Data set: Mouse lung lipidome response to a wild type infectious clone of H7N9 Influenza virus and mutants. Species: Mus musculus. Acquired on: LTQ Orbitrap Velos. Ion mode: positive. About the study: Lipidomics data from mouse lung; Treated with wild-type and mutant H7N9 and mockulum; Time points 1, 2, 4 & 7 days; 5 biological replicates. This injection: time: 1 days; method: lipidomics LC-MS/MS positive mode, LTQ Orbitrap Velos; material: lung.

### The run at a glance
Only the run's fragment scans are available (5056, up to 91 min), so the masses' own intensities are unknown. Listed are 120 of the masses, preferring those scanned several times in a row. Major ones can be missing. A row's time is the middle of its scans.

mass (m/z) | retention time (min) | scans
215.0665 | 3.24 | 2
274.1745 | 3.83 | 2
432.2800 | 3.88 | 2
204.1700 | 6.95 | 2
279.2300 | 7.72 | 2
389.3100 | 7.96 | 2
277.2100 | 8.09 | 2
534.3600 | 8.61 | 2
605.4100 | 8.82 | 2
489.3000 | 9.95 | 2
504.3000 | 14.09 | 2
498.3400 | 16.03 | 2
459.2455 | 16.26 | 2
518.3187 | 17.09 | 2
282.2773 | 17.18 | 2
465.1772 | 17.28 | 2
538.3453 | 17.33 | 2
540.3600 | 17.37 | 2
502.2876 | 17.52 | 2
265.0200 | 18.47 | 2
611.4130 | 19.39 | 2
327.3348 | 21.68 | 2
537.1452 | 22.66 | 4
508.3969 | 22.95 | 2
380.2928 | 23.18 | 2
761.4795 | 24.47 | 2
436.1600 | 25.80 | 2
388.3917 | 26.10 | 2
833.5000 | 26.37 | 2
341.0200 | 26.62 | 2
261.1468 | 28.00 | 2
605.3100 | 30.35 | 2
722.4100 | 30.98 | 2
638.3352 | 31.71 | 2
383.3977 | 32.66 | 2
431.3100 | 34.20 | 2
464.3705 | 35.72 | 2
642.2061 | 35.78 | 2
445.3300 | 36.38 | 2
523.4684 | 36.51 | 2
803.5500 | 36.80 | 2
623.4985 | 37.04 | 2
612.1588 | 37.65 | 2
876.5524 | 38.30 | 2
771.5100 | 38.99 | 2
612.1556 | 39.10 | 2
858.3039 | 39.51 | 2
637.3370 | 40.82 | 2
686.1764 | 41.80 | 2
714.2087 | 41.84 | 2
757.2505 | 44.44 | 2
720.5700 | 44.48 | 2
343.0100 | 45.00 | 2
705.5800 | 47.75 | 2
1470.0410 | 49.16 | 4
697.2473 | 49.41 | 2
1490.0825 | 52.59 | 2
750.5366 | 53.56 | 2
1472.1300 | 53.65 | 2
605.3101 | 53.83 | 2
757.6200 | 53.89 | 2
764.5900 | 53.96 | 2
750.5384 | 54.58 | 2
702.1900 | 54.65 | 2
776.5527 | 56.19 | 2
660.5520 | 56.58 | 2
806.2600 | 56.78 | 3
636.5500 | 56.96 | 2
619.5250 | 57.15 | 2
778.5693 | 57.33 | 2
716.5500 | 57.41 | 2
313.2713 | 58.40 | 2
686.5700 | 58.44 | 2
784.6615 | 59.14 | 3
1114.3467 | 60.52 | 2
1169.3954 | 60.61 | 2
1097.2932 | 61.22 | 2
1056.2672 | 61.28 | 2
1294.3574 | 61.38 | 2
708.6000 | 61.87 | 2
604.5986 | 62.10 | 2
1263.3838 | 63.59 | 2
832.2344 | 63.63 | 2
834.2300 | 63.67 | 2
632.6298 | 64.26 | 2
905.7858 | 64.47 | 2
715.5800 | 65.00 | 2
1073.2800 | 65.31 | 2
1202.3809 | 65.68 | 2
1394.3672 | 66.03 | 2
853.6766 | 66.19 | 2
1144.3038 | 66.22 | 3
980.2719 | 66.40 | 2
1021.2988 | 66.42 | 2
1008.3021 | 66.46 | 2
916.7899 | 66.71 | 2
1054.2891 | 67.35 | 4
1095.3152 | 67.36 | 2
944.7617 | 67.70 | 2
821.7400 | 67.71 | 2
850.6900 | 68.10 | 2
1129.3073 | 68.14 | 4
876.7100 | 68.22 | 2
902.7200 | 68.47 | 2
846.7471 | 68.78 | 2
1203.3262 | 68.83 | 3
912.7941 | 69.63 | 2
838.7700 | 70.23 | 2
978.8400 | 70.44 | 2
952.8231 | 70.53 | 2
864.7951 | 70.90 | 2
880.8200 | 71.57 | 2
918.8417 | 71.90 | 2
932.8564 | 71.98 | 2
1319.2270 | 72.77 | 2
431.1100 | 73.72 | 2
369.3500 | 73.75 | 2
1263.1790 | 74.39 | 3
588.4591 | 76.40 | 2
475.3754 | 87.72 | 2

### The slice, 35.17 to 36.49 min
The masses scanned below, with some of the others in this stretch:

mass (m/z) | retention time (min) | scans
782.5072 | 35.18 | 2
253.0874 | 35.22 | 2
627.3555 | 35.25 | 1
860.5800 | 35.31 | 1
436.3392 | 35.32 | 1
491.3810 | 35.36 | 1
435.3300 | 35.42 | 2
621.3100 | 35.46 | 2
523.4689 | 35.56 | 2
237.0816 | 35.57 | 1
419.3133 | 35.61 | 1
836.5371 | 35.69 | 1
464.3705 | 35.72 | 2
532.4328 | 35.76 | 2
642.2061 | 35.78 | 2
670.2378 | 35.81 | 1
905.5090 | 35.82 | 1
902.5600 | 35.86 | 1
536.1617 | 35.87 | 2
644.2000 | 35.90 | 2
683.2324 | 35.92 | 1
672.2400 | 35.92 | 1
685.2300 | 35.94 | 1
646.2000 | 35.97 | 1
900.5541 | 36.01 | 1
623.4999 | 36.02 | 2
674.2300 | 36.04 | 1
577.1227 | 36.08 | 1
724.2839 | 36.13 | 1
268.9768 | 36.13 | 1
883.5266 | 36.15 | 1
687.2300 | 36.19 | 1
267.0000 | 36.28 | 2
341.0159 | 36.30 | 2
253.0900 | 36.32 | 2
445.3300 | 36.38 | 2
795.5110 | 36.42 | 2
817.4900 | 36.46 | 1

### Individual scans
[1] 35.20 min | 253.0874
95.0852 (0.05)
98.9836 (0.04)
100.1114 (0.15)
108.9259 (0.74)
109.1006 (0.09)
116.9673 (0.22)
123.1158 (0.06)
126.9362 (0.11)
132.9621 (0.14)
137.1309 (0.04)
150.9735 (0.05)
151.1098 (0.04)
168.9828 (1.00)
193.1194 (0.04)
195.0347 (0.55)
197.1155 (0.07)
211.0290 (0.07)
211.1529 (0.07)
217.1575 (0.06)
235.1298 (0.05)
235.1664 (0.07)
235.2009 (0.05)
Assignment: Small ions: 123.1158 C9H15+, 109.1006 C8H13+, 95.0852 C7H11+. No formula scored well. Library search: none.

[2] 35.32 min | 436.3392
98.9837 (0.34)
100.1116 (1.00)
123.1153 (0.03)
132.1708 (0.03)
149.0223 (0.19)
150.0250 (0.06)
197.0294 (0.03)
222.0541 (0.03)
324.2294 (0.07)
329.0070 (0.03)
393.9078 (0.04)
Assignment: Best ion formula, uncertain: C26H46NO4+. Another ion of the same compound would help confirm this. Confidence 0.62.
Fragment ions:
- 149.0223: C8H5O3+

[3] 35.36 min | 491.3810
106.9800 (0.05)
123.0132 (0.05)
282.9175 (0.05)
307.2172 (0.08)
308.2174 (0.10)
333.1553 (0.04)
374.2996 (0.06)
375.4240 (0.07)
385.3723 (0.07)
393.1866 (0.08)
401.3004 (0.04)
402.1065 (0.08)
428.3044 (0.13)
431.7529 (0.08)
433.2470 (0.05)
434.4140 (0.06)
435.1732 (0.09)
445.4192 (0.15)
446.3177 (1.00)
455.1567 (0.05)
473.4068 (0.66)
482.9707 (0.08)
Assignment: Best ion formula, uncertain: C29H51N2O4+. This scan alone may not settle the call.

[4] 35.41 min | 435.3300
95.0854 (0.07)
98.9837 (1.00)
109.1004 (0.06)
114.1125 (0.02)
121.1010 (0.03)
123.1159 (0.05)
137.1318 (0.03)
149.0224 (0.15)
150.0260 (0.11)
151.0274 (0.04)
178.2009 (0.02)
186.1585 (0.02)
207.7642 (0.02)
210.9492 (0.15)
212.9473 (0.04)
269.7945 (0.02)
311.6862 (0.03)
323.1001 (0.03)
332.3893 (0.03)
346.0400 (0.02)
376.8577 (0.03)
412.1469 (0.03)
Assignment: Small ions: 109.1004 C8H13+, 95.0854 C7H11+. No formula scored well. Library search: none.

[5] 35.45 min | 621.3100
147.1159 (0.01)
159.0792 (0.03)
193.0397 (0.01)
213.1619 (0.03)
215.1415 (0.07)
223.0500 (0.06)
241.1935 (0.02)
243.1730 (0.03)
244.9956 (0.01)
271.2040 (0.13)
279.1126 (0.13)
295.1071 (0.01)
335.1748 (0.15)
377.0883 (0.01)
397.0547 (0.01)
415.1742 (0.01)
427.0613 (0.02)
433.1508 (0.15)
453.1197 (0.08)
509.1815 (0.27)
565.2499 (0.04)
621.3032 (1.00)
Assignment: Mass differences fit C4H8 to 565.2499. Small ions: 147.1159 C11H15+. No formula scored well. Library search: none.

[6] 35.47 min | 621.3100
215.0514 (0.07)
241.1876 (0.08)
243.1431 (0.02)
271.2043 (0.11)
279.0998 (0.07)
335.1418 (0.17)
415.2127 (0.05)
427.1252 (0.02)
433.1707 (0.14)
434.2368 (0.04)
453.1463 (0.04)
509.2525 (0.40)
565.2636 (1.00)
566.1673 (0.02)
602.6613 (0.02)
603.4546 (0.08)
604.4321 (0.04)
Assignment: Ranked ion formulas (unconfirmed): C33H46N2NaO8+ 0.10. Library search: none.

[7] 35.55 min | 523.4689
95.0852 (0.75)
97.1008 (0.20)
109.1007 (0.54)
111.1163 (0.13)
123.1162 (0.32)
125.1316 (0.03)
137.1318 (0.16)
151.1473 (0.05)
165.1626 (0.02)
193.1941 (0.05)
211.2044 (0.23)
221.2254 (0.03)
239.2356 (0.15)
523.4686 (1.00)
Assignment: Best ion formula, uncertain: C33H63O4+.
Fragment ions:
- 523.4686: C33H63O4+ precursor
- 239.2356: C16H31O+
- 221.2254: C16H29+
- 211.2044: C14H27O+
- 193.1941: C14H25+
- 151.1473: C11H19+
- 137.1318: C10H17+
- 123.1162: C9H15+
- 111.1163: C8H15+
- 109.1007: C8H13+
- 97.1008: C7H13+
- 95.0852: C7H11+

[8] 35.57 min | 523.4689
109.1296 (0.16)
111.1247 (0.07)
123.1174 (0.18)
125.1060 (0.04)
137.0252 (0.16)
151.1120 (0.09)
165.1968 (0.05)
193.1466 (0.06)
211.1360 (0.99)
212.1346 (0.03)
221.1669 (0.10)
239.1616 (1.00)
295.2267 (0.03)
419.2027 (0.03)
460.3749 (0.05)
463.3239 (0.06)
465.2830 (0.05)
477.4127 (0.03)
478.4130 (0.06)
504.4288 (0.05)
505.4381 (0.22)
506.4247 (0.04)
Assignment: Ion formula C33H63O4+; adduct and structure open. This scan alone may not settle the call.

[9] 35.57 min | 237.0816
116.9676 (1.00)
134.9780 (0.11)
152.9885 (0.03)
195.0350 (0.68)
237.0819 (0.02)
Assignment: Likely inorganic or metal-containing ion. Confidence 0.93.

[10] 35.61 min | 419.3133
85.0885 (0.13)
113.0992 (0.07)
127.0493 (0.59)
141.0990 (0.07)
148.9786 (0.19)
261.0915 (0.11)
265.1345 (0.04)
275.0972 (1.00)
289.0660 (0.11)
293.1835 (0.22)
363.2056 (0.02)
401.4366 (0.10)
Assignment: Best ion formula, uncertain: C26H43O4+. This scan alone may not settle the call. Some main peaks are unassigned, so the spectrum may be mixed.

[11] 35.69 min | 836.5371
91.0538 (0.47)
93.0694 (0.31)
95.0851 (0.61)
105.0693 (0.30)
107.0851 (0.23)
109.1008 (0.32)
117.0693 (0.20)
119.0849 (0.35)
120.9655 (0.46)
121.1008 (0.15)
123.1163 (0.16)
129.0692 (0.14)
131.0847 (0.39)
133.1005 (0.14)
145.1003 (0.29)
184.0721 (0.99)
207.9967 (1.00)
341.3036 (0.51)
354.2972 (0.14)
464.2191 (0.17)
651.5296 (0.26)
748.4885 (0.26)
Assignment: A weak lead: PS 40:6, C46H78NO10P, [M+H]+. Confidence 0.66.
Fragment ions:
- 748.4885: C42H71NO8P+
- 464.2191: C24H35NO6P+
- 354.2972: C21H40NO3+
- 341.3036: C21H41O3+
- 184.0721: C5H15NO4P+
- 145.1003: C11H13+
- 133.1005: C10H13+
- 131.0847: C10H11+
- 129.0692: C10H9+
- 123.1163: C9H15+
- 121.1008: C9H13+
- 119.0849: C9H11+
- 117.0693: C9H9+
- 109.1008: C8H13+
- 107.0851: C8H11+
- 105.0693: C8H9+
- 95.0851: C7H11+
- 93.0694: C7H9+
- 91.0538: C7H7+

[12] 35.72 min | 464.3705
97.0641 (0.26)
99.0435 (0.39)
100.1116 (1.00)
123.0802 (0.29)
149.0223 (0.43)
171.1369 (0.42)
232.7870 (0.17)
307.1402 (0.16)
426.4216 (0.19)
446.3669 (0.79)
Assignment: Best ion formula, uncertain: C28H50NO4+. Confidence 0.61.
Fragment ions:
- 171.1369: C10H19O2+
- 149.0223: C8H5O3+
- 123.0802: C8H11O+
- 100.1116: C6H14N+
- 99.0435: C5H7O2+
- 97.0641: C6H9O+

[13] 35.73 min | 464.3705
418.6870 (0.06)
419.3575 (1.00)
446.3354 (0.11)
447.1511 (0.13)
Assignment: Best ion formula, uncertain: C28H50NO4+. Some main peaks are unassigned, so the spectrum may be mixed.

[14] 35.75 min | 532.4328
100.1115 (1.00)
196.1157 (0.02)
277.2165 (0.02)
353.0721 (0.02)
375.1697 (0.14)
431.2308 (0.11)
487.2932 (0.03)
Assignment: Best ion formula, uncertain: C33H58NO4+. This scan alone may not settle the call. Confidence 0.76.
Fragment ions:
- 100.1115: C6H14N+

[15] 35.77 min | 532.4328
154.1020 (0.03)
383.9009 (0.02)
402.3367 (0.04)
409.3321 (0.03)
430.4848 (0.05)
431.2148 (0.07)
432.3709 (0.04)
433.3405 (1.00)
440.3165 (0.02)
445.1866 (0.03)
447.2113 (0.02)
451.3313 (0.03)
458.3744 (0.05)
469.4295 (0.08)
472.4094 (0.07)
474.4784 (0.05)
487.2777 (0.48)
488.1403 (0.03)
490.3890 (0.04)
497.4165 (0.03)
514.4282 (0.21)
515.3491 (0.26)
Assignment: Best ion formula, uncertain: C33H58NO4+. Some main peaks are unassigned, so the spectrum may be mixed.

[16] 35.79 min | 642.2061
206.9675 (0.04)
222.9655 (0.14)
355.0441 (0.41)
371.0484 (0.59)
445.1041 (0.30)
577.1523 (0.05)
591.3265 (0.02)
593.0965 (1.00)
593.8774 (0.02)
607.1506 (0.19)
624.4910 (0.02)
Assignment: Likely siloxane background ion. This scan alone may not settle the call. Confidence 0.93.

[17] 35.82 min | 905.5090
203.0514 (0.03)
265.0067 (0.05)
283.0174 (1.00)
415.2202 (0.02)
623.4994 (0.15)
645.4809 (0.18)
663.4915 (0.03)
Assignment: [M+Na]+ of PI 38:6, C47H79O13P. Confidence 0.98.
Fragment ions:
- 283.0174: C6H13NaO9P+
- 265.0067: C6H11NaO8P+

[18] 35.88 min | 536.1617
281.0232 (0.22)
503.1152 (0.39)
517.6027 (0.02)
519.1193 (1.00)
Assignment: Likely siloxane background ion. This scan alone may not settle the call. Confidence 0.93.

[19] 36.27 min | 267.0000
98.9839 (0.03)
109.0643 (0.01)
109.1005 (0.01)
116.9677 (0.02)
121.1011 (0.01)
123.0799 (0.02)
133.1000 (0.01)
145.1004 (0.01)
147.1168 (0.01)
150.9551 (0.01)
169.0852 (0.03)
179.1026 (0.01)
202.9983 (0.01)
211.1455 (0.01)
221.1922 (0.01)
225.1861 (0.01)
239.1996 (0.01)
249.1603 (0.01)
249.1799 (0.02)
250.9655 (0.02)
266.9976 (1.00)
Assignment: No formula scored well. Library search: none.

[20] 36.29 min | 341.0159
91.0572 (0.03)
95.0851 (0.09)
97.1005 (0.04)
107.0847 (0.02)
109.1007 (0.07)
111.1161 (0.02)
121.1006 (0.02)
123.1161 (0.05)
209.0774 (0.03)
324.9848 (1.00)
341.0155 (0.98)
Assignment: Ranked ion formulas (unconfirmed): C10H15O9P2+ 0.54; C12H15KO7P+ 0.11. The first would be C10H14O9P2 as [M+H]+. Under C10H15O9P2+: fragment formulas: 324.9848 C9H11O9P2+, 123.1161 C9H15+, 109.1007 C8H13+, 97.1005 C7H13+, 95.0851 C7H11+. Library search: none.

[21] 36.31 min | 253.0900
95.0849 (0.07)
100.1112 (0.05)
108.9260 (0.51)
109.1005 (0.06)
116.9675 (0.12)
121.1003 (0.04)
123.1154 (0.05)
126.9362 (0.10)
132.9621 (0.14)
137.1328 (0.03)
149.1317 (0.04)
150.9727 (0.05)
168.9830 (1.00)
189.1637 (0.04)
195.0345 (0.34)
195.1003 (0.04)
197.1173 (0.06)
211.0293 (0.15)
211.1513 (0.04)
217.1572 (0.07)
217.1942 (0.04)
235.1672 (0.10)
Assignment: Small ions: 109.1005 C8H13+, 95.0849 C7H11+. No formula scored well. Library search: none.

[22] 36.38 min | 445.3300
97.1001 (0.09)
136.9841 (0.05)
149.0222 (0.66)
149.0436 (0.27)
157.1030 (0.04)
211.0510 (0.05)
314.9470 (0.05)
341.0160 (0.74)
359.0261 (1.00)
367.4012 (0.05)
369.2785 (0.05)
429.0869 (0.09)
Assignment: Likely siloxane background ion. Confidence 0.95.

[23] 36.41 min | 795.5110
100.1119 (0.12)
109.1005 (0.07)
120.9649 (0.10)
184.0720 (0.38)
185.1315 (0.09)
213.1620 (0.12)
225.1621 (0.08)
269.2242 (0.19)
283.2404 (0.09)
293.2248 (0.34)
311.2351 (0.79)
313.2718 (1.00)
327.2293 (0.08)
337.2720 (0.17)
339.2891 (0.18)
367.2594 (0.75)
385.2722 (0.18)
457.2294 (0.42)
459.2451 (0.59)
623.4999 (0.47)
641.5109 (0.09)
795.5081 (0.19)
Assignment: Small ions: 109.1005 C8H13+, 100.1119 C6H14N+. No formula scored well. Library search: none.

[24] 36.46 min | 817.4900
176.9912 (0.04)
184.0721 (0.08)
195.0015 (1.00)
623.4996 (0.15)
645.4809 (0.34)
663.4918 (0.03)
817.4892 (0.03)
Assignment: Best ion formula, uncertain: C44H75NaO10P+.
Fragment ions:
- 817.4892: C44H75NaO10P+ precursor
- 195.0015: C3H9NaO6P+

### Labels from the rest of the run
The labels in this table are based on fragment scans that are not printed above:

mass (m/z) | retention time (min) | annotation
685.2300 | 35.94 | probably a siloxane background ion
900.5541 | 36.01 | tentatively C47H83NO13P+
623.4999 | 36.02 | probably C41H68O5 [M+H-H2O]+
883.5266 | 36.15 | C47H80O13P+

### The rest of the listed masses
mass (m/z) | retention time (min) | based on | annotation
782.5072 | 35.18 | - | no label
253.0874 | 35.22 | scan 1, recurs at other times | no label (perhaps background, or a peak's tail)
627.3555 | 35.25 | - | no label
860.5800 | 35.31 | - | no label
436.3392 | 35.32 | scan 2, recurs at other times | tentatively C26H46NO4+ (perhaps background, or a peak's tail)
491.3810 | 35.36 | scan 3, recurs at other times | tentatively C29H51N2O4+ (perhaps background, or a peak's tail)
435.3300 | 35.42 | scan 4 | no label
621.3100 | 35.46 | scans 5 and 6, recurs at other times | no label (perhaps background, or a peak's tail)
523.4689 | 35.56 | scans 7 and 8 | tentatively C33H63O4+
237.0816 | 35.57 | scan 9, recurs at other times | probably an inorganic or metal-containing ion (perhaps background, or a peak's tail)
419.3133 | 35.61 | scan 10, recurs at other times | tentatively C26H43O4+ (the spectrum may be mixed) (perhaps background, or a peak's tail)
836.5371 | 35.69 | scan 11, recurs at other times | tentatively PS 40:6, C46H78NO10P [M+H]+ (perhaps background, or a peak's tail)
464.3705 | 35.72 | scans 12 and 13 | tentatively C28H50NO4+
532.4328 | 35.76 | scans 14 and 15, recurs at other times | tentatively C33H58NO4+ (perhaps background, or a peak's tail)
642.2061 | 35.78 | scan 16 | probably a siloxane background ion
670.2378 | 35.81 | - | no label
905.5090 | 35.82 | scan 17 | PI 38:6, C47H79O13P [M+Na]+
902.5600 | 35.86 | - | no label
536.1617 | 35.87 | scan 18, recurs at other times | probably a siloxane background ion (perhaps background, or a peak's tail)
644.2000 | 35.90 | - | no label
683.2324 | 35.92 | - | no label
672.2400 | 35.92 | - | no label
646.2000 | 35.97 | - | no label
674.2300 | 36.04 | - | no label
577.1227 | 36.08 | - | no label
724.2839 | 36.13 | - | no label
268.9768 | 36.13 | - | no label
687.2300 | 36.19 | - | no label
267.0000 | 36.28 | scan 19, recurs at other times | no label (perhaps background, or a peak's tail)
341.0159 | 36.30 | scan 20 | no label
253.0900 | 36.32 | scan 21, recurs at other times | no label (perhaps background, or a peak's tail)
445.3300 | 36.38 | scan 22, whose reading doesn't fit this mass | no label
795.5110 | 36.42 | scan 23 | no label
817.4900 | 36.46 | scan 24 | tentatively C44H75NaO10P+